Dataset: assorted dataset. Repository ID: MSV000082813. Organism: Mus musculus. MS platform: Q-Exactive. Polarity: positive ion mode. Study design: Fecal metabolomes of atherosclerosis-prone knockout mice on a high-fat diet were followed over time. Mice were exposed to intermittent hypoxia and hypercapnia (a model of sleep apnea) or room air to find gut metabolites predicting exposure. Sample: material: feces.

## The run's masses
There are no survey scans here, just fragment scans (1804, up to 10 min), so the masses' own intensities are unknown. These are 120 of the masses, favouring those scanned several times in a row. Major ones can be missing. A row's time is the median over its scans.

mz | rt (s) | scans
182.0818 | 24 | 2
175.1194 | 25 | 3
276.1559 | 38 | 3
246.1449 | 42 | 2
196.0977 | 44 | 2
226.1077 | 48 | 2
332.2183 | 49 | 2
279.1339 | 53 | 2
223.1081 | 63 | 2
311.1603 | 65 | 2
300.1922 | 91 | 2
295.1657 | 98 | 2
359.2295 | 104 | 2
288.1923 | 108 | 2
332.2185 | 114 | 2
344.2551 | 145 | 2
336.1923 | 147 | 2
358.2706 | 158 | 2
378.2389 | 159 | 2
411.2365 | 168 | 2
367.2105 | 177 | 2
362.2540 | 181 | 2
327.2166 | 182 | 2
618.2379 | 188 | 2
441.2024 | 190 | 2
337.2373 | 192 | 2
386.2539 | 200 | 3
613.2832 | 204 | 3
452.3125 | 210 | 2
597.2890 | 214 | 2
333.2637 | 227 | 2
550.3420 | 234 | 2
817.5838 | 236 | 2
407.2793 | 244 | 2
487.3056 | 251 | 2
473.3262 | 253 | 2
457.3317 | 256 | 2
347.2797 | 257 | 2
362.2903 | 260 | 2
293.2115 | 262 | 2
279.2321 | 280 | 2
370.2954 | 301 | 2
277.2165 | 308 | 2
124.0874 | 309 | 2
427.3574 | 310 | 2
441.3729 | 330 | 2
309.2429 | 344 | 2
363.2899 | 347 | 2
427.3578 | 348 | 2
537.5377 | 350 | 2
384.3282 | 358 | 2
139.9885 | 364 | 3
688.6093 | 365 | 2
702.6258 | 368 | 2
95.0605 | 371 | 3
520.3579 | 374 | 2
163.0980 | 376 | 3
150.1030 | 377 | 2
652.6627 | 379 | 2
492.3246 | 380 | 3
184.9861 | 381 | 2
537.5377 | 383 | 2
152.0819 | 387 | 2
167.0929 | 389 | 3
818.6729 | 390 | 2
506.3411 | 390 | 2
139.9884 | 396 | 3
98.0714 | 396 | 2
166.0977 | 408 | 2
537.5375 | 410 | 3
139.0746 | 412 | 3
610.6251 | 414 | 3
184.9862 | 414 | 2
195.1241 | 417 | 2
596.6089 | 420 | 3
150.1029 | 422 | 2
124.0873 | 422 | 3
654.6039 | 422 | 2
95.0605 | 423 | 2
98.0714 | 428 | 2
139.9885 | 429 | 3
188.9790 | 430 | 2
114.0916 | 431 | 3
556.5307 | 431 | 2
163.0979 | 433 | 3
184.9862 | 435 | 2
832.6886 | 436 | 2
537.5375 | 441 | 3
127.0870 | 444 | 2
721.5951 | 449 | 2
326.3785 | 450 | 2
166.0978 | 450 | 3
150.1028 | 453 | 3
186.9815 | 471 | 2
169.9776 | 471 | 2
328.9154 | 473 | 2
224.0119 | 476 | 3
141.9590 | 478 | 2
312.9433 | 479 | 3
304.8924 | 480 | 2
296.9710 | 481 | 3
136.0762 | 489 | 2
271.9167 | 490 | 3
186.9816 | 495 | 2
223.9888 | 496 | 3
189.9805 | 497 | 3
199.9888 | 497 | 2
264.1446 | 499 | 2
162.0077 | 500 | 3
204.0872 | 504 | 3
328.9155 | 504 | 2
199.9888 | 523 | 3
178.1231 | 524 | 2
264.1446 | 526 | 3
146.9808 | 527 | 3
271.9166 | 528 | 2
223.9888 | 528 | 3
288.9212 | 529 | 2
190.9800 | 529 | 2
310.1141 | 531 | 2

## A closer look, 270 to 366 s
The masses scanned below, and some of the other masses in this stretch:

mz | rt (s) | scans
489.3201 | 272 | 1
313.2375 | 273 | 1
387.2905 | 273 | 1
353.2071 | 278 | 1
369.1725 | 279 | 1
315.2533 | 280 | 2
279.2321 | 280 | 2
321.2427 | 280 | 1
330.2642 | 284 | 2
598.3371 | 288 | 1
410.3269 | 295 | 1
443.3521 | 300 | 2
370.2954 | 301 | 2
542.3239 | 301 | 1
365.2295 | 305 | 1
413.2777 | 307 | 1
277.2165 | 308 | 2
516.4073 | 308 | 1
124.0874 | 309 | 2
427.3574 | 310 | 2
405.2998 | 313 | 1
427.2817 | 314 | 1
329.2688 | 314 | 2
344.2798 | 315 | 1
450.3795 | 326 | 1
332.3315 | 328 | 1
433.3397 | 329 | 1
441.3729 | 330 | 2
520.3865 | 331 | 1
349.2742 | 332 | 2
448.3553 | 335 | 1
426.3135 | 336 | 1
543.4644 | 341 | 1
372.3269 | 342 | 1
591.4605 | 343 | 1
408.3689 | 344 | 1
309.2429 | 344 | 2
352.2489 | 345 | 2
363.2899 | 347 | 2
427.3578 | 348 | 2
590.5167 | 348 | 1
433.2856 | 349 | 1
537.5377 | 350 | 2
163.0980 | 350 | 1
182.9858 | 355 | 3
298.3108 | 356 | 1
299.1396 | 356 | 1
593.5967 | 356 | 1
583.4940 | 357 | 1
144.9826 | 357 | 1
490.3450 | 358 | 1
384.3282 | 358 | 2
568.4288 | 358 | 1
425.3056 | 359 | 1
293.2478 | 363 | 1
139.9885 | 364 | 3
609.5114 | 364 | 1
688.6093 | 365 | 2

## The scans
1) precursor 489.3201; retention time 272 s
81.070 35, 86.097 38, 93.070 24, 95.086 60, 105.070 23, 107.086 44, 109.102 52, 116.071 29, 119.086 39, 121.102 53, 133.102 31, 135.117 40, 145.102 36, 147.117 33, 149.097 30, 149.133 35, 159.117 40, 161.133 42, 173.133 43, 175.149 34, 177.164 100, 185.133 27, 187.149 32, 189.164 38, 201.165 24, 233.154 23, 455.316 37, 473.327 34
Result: Fragments with one fitting formula: 173.133 C13H17+, 161.133 C12H17+, 159.117 C12H15+, 149.133 C11H17+, 149.097 C10H13O+, 147.117 C11H15+, 145.102 C11H13+, 135.117 C10H15+, 133.102 C10H13+, 121.102 C9H13+, 119.086 C9H11+, 116.071 C5H10NO2+, 109.102 C8H13+, 107.086 C8H11+, 105.070 C8H9+, 95.086 C7H11+, 93.070 C7H9+, 86.097 C5H12N+, 81.070 C6H9+. Commonly read as 86.097 (leucine or isoleucine immonium), though other structures fit. No formula scored well. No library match.

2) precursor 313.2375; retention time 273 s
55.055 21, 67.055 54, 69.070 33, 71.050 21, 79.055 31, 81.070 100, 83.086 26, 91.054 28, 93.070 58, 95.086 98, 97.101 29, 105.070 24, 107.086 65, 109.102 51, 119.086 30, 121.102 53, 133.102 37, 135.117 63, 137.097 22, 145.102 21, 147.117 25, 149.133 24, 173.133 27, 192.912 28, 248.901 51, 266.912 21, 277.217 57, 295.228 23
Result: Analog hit: FA 18:2;O | [M+H]+ | delta +15.9949 | +O. Likely C18H32O4, observed as [M+H]+. Likely change: an extra oxygen (hydroxylated or oxidized form). The scaffold is a hypothesis.
Fragment ions: 295.228 C18H31O3+ (loss of H2O) | 277.217 C18H29O2+ (loss of 2 H2O) | 149.133 C11H17+ (loss of C7H16O4) | 147.117 C11H15+ | 145.102 C11H13+ | 137.097 C9H13O+ (loss of C9H20O3) | 135.117 C10H15+ (loss of C8H18O4) | 133.102 C10H13+ | 121.102 C9H13+ (loss of C9H20O4) | 119.086 C9H11+ | 109.102 C8H13+ | 107.086 C8H11+ | 105.070 C8H9+ | 97.101 C7H13+ | 95.086 C7H11+ | 93.070 C7H9+ | 91.054 C7H7+ | 83.086 C6H11+ | 81.070 C6H9+ | 79.055 C6H7+ | 71.050 C4H7O+ | 69.070 C5H9+ | 67.055 C5H7+ | 55.055 C4H7+

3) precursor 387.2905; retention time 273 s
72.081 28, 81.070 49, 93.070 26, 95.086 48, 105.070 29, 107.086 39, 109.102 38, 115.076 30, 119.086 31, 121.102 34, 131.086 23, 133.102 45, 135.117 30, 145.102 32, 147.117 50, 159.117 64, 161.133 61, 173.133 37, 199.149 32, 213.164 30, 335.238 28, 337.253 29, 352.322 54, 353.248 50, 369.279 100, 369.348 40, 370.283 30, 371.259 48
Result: The ion is C25H39O3+. Estimated probability 1.00. Likely class: Steroids and steroid derivatives.
Fragment ions: 371.259 C24H35O3+ (loss of CH4) | 369.279 C25H37O2+ (loss of H2O) | 353.248 C24H33O2+ | 337.253 C24H33O+ | 335.238 C24H31O+ | 213.164 C16H21+ (loss of C9H18O3) | 199.149 C15H19+ (loss of C10H20O3) | 173.133 C13H17+ | 161.133 C12H17+ | 159.117 C12H15+ | 147.117 C11H15+ | 145.102 C11H13+ | 135.117 C10H15+ | 133.102 C10H13+ | 131.086 C10H11+ | 121.102 C9H13+ | 119.086 C9H11+ | 115.076 C6H11O2+ | 109.102 C8H13+ | 107.086 C8H11+ | 105.070 C8H9+ | 95.086 C7H11+ | 93.070 C7H9+ | 81.070 C6H9+

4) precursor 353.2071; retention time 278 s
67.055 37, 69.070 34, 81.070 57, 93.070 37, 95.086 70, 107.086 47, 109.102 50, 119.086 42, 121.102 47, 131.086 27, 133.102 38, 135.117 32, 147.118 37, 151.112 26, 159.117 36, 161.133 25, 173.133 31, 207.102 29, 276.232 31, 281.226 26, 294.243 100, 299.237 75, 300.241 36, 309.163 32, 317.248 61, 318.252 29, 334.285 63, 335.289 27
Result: Fragments with one fitting formula: 173.133 C13H17+, 161.133 C12H17+, 159.117 C12H15+, 151.112 C10H15O+, 147.118 C11H15+, 135.117 C10H15+, 133.102 C10H13+, 131.086 C10H11+, 121.102 C9H13+, 119.086 C9H11+, 109.102 C8H13+, 107.086 C8H11+, 95.086 C7H11+, 93.070 C7H9+, 81.070 C6H9+, 69.070 C5H9+, 67.055 C5H7+. No formula scored well. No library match.

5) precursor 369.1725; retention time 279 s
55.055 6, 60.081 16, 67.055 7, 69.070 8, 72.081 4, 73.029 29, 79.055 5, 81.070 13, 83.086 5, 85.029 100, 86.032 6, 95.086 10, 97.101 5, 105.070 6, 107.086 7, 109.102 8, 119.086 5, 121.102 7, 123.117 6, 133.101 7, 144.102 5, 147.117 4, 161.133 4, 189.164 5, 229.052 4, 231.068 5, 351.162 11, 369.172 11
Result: Losses from the precursor: H2O to 351.162. Fragments with one fitting formula: 144.102 C7H14NO2+, 133.101 C10H13+, 123.117 C9H15+, 121.102 C9H13+, 109.102 C8H13+, 107.086 C8H11+, 105.070 C8H9+, 95.086 C7H11+, 85.029 C4H5O2+, 83.086 C6H11+, 81.070 C6H9+, 73.029 C3H5O2+, 69.070 C5H9+, 67.055 C5H7+, 60.081 C3H10N+, 55.055 C4H7+. Commonly read as 85.029 (the acylcarnitine marker), though other structures fit. Candidate ion formulas, none certain: C21H26N2O2P+ 0.09. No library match.

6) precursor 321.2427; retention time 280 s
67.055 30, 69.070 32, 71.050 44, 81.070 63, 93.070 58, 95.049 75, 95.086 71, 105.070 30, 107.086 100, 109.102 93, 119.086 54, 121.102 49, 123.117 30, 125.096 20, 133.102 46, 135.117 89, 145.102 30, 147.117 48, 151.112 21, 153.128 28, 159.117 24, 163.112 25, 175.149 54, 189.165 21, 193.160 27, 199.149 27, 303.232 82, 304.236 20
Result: C20H33O3+; most likely C20H32O3 as [M+H]+. No structure assigned. Estimated probability 0.77.
Fragment ions: 303.232 C20H31O2+ (loss of H2O) | 193.160 C13H21O+ (loss of C7H12O2) | 189.165 C14H21+ (loss of C6H12O3) | 175.149 C13H19+ (loss of C7H14O3) | 163.112 C11H15O+ (loss of C9H18O2) | 159.117 C12H15+ (loss of C8H18O3) | 153.128 C10H17O+ (loss of C10H16O2) | 151.112 C10H15O+ (loss of C10H18O2) | 147.117 C11H15+ (loss of C9H18O3) | 145.102 C11H13+ (loss of C9H20O3) | 135.117 C10H15+ (loss of C10H18O3) | 133.102 C10H13+ (loss of C10H20O3) | 125.096 C8H13O+ (loss of C12H20O2) | 123.117 C9H15+ (loss of C11H18O3) | 121.102 C9H13+ | 119.086 C9H11+ | 109.102 C8H13+ | 107.086 C8H11+ | 105.070 C8H9+ | 95.086 C7H11+ | 95.049 C6H7O+ | 93.070 C7H9+ | 81.070 C6H9+ | 71.050 C4H7O+ | 69.070 C5H9+ | 67.055 C5H7+

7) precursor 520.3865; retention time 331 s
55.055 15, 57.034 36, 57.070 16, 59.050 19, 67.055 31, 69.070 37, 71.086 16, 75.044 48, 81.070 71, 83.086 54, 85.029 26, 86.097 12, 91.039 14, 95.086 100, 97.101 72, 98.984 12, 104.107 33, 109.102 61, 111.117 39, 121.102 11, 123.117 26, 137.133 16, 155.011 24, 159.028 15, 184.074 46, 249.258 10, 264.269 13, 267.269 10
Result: Fragments with one fitting formula: 137.133 C10H17+, 123.117 C9H15+, 121.102 C9H13+, 111.117 C8H15+, 109.102 C8H13+, 104.107 C5H14NO+, 97.101 C7H13+, 95.086 C7H11+, 91.039 C3H7O3+, 86.097 C5H12N+, 85.029 C4H5O2+, 83.086 C6H11+, 81.070 C6H9+, 75.044 C3H7O2+, 71.086 C5H11+, 69.070 C5H9+, 67.055 C5H7+, 59.050 C3H7O+, 57.070 C4H9+, 57.034 C3H5O+, 55.055 C4H7+. Commonly read as 104.107 (choline), though other structures fit. Candidate ion formulas, none certain: C27H54NO8+ 0.27. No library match.

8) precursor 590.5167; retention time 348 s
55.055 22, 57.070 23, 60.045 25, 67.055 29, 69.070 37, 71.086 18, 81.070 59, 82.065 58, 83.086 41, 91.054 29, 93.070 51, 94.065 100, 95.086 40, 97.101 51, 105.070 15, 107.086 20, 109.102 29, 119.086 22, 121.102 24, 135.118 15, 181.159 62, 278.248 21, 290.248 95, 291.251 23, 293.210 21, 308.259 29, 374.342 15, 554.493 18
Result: Candidate ion formulas, none certain: C37H68NO4+ 0.59. Under C37H68NO4+: assigned ions: 554.493 C37H64NO2+, 374.342 C25H44NO+, 308.259 C19H34NO2+, 290.248 C19H32NO+, 278.248 C18H32NO+, 181.159 C12H21O+, 135.118 C10H15+, 121.102 C9H13+, 119.086 C9H11+, 109.102 C8H13+, 107.086 C8H11+, 105.070 C8H9+, 97.101 C7H13+, 95.086 C7H11+, 93.070 C7H9+, 91.054 C7H7+, 83.086 C6H11+, 81.070 C6H9+, 71.086 C5H11+, 69.070 C5H9+, 67.055 C5H7+, 57.070 C4H9+, 55.055 C4H7+. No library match.

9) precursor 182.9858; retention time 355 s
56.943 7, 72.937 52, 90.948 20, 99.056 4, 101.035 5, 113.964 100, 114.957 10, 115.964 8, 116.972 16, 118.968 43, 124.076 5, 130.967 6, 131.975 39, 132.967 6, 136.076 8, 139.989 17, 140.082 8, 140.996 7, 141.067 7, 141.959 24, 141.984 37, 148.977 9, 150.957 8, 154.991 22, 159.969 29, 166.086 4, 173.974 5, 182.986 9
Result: Likely inorganic or metal-containing ion. Estimated probability 0.80.

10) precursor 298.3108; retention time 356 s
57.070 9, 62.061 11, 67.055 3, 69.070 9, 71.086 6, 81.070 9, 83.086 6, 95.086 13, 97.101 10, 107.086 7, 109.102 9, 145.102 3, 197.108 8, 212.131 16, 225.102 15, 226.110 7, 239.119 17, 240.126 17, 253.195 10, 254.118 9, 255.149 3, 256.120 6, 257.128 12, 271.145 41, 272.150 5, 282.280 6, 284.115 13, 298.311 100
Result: Ion formula probably C19H40NO+. A better scan would help confirm this.

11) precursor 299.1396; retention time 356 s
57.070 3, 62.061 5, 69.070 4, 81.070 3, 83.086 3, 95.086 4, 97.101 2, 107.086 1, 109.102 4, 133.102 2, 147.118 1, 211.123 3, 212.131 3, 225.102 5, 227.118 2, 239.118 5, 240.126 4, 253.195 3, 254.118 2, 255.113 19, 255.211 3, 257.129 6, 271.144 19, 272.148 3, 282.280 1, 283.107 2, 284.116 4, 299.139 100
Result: Ion formula probably C17H19N2O3+. Estimated probability 0.66.
Fragment ions: 299.139 precursor | 284.116 C16H16N2O3+• | 271.144 C16H19N2O2+ (loss of CO) | 257.129 C15H17N2O2+ (loss of C2H2O) | 255.113 C15H15N2O2+ (loss of C2H4O) | 254.118 C16H16NO2+ (loss of CH3NO) | 240.126 C15H16N2O+• | 239.118 C15H15N2O+ (loss of C2H4O2) | 227.118 C14H15N2O+ (loss of C3H4O2) | 225.102 C14H13N2O+ (loss of C3H6O2) | 212.131 C14H16N2+• | 211.123 C14H15N2+ (loss of C3H4O3) | 147.118 C11H15+ (loss of C6H4N2O3) | 133.102 C10H13+ (loss of C7H6N2O3) | 109.102 C8H13+ (loss of C9H6N2O3) | 107.086 C8H11+ (loss of C9H8N2O3) | 97.101 C7H13+ | 95.086 C7H11+ | 83.086 C6H11+ | 81.070 C6H9+ | 69.070 C5H9+ | 62.061 C2H8NO+ | 57.070 C4H9+

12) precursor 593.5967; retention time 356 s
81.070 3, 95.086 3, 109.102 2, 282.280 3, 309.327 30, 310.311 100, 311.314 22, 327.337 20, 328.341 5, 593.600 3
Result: Likely CCCCCCCCCCCCCCCCCC(=O)NCCNC(=O)CCCCCCCCCCCCCCCCC or a close isomer (C38H76N2O2, [M+H]+). Estimated probability 0.75. Likely class: Fatty Acyls.
Fragment ions: 593.600 precursor | 327.337 C20H43N2O+ | 310.311 C20H40NO+ | 309.327 C20H41N2+

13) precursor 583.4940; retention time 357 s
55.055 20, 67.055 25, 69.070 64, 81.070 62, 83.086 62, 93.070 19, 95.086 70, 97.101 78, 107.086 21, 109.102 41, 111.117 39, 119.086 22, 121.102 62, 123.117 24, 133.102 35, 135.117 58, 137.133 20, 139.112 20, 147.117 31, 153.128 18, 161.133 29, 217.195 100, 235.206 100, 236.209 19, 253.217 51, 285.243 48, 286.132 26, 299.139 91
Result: Ion formula probably C35H67O6+. This ion alone may not settle the call. Estimated probability 0.86.
Fragment ions: 285.243 C17H33O3+ | 253.217 C16H29O2+ | 235.206 C16H27O+ | 217.195 C16H25+ | 161.133 C12H17+ | 153.128 C10H17O+ | 147.117 C11H15+ | 139.112 C9H15O+ | 137.133 C10H17+ | 135.117 C10H15+ | 133.102 C10H13+ | 123.117 C9H15+ | 121.102 C9H13+ | 119.086 C9H11+ | 111.117 C8H15+ | 109.102 C8H13+ | 107.086 C8H11+ | 97.101 C7H13+ | 95.086 C7H11+ | 93.070 C7H9+ | 83.086 C6H11+ | 81.070 C6H9+ | 69.070 C5H9+ | 67.055 C5H7+ | 55.055 C4H7+

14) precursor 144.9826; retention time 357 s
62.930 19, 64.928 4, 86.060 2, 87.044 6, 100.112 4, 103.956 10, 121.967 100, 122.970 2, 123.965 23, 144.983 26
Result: Likely inorganic or metal-containing ion. Estimated probability 0.80.

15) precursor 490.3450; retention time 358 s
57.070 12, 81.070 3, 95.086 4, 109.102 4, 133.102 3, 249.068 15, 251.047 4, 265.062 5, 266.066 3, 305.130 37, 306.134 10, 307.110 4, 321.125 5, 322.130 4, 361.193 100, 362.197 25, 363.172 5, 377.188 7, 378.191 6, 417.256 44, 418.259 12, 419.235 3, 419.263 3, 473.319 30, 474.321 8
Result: Ion formula probably C29H49NO3P+. Estimated probability 0.77. Likely class: Benzene and substituted derivatives. A better scan would help confirm this.
Possible structures for C29H45O3P [M+NH4]+ (probability): bis(2,4-ditert-butylphenyl) methyl phosphite, COP(Oc1ccc(C(C)(C)C)cc1C(C)(C)C)Oc1ccc(C(C)(C)C)cc1C(C)(C)C, p=0.29 | CC(C)(C)c1ccc(OP(C)(=O)Oc2ccc(C(C)(C)C)cc2C(C)(C)C)c(C(C)(C)C)c1, p=0.08 | something else, p=0.63
Fragment ions: 473.319 C29H46O3P+ (loss of NH3) | 417.256 C25H38O3P+ (loss of C4H11N) | 361.193 C21H30O3P+ (loss of C8H19N) | 305.130 C17H22O3P+ (loss of C12H27N) | 249.068 C13H14O3P+ | 95.086 C7H11+ | 57.070 C4H9+

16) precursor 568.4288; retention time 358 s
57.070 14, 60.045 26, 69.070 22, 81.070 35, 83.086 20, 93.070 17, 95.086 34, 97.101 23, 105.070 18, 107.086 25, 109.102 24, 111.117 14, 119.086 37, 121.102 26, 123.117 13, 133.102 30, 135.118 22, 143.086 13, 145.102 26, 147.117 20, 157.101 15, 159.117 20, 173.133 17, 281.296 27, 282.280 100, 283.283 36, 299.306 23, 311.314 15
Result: Fragments with one fitting formula: 173.133 C13H17+, 159.117 C12H15+, 157.101 C12H13+, 147.117 C11H15+, 145.102 C11H13+, 143.086 C11H11+, 135.118 C10H15+, 133.102 C10H13+, 123.117 C9H15+, 121.102 C9H13+, 119.086 C9H11+, 111.117 C8H15+, 109.102 C8H13+, 107.086 C8H11+, 105.070 C8H9+, 97.101 C7H13+, 95.086 C7H11+, 93.070 C7H9+, 83.086 C6H11+, 81.070 C6H9+, 69.070 C5H9+, 60.045 C2H6NO+, 57.070 C4H9+. No formula scored well. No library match.

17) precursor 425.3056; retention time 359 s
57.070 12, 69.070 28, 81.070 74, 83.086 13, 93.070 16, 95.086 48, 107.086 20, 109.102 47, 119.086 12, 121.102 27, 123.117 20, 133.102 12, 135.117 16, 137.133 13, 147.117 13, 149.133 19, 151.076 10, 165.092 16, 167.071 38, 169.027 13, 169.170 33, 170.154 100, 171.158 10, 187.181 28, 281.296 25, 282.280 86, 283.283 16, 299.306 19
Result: The ion is C28H41O3+. A better scan would help confirm this. Estimated probability 0.94.
Fragment ions: 167.071 C9H11O3+ | 165.092 C10H13O2+ | 151.076 C9H11O2+ | 149.133 C11H17+ | 147.117 C11H15+ | 137.133 C10H17+ | 135.117 C10H15+ | 133.102 C10H13+ | 123.117 C9H15+ | 121.102 C9H13+ | 119.086 C9H11+ | 109.102 C8H13+ | 107.086 C8H11+ | 95.086 C7H11+ | 93.070 C7H9+ | 83.086 C6H11+ | 81.070 C6H9+ | 69.070 C5H9+ | 57.070 C4H9+

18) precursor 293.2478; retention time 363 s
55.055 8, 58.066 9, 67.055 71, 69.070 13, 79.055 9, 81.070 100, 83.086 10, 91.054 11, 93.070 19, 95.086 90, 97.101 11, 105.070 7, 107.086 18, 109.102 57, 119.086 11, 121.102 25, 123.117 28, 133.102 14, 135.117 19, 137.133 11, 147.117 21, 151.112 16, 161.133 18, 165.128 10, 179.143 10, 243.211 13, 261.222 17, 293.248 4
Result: Tentatively the lipid FA 18:3 methyl ester (C19H32O2, [M+H]+). Estimated probability 0.83.
Fragment ions: 293.248 precursor | 261.222 C18H29O+ (loss of CH4O) | 243.211 C18H27+ | 179.143 C12H19O+ (loss of C7H14O) | 165.128 C11H17O+ (loss of C8H16O) | 161.133 C12H17+ (loss of C7H16O2) | 151.112 C10H15O+ (loss of C9H18O) | 147.117 C11H15+ (loss of C8H18O2) | 137.133 C10H17+ (loss of C9H16O2) | 135.117 C10H15+ (loss of C9H18O2) | 133.102 C10H13+ (loss of C9H20O2) | 123.117 C9H15+ (loss of C10H18O2) | 121.102 C9H13+ (loss of C10H20O2) | 119.086 C9H11+ (loss of C10H22O2) | 109.102 C8H13+ (loss of C11H20O2) | 107.086 C8H11+ (loss of C11H22O2) | 105.070 C8H9+ (loss of C11H24O2) | 97.101 C7H13+ (loss of C12H20O2) | 95.086 C7H11+ (loss of C12H22O2) | 93.070 C7H9+ | 91.054 C7H7+ | 83.086 C6H11+ | 81.070 C6H9+ | 79.055 C6H7+ | 69.070 C5H9+ | 67.055 C5H7+ | 55.055 C4H7+

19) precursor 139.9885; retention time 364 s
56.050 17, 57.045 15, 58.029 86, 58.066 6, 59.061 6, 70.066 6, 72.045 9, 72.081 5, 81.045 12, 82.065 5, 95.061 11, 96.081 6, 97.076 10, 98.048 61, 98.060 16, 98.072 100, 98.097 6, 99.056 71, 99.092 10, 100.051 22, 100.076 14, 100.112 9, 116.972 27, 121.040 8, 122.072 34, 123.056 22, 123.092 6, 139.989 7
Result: No formula scored well. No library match.

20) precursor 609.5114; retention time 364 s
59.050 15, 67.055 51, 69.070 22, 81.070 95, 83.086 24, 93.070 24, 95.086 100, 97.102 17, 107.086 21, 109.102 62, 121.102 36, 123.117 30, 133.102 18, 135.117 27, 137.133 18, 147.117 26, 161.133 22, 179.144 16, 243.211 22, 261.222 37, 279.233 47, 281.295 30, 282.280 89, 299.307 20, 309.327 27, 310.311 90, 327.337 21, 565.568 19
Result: Ion formula probably C37H69O6+. Estimated probability 0.74.
Fragment ions: 279.233 C18H31O2+ | 261.222 C18H29O+ | 243.211 C18H27+ | 179.144 C12H19O+ | 161.133 C12H17+ | 147.117 C11H15+ | 137.133 C10H17+ | 135.117 C10H15+ | 133.102 C10H13+ | 123.117 C9H15+ | 121.102 C9H13+ | 109.102 C8H13+ | 107.086 C8H11+ | 97.102 C7H13+ | 95.086 C7H11+ | 93.070 C7H9+ | 83.086 C6H11+ | 81.070 C6H9+ | 69.070 C5H9+ | 67.055 C5H7+ | 59.050 C3H7O+

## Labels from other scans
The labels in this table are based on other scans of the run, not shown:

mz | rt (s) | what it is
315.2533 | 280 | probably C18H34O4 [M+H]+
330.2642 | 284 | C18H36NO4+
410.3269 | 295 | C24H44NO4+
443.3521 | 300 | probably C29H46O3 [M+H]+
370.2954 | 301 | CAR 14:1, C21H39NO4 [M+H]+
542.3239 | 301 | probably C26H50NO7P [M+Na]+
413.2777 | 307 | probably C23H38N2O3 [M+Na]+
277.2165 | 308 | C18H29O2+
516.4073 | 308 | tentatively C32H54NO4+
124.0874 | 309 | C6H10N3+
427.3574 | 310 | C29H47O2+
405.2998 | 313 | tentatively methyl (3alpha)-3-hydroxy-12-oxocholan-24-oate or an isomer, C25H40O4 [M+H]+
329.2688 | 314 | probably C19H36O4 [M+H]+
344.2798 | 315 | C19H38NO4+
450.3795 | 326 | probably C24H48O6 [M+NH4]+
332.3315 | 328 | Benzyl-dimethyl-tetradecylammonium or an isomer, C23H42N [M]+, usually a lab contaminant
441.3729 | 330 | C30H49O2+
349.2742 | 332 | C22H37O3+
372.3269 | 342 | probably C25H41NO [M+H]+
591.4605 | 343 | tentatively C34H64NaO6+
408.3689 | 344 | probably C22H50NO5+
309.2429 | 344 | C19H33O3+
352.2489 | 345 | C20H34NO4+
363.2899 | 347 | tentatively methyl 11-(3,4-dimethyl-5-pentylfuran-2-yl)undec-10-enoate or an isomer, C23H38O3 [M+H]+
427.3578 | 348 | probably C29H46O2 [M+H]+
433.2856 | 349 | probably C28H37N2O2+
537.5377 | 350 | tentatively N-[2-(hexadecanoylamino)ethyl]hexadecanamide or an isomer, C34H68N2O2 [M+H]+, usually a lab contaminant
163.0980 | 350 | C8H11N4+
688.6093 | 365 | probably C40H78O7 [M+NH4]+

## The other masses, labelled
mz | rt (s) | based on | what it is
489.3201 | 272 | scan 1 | not assigned
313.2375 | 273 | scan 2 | probably C18H32O4 [M+H]+
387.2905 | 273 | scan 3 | C25H39O3+
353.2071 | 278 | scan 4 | not assigned
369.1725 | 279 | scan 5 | not assigned
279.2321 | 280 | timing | probably [M+H-2H2O]+ of the molecule that gives 315.2533 (C18H34O4)
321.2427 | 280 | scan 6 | probably C20H32O3 [M+H]+
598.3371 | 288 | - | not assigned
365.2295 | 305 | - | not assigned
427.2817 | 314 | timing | probably [M+Na]+ of the molecule that gives 405.2998 (C25H40O4)
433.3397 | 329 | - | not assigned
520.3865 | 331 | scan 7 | not assigned
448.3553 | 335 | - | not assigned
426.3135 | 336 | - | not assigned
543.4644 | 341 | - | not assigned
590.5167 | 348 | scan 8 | not assigned
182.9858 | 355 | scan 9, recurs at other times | probably an inorganic or metal-containing ion (perhaps background, or a peak's tail)
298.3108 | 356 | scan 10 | tentatively C19H40NO+
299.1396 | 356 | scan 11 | tentatively C17H19N2O3+
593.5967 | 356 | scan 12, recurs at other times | likely CCCCCCCCCCCCCCCCCC(=O)NCCNC(=O)CCCCCCCCCCCCCCCCC or an isomer, C38H76N2O2 [M+H]+, usually a lab contaminant (perhaps background, or a peak's tail)
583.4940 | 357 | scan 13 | tentatively C35H67O6+
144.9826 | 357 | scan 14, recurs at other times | probably an inorganic or metal-containing ion (perhaps background, or a peak's tail)
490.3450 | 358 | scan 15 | tentatively C29H49NO3P+
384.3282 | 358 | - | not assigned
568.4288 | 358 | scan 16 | not assigned
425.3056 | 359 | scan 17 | probably C28H41O3+
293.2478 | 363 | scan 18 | tentatively FA 18:3 methyl ester, C19H32O2 [M+H]+
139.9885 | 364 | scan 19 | not assigned
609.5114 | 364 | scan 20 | tentatively C37H69O6+

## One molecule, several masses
- At 280 s, 2 masses probably come from one molecule, C18H34O4: 315.2533 [M+H]+ and 279.2321 [M+H-2H2O]+.
- At 313 s, 2 masses probably come from one molecule, tentatively methyl (3alpha)-3-hydroxy-12-oxocholan-24-oate or an isomer (C25H40O4): 405.2998 [M+H]+ and 427.2817 [M+Na]+.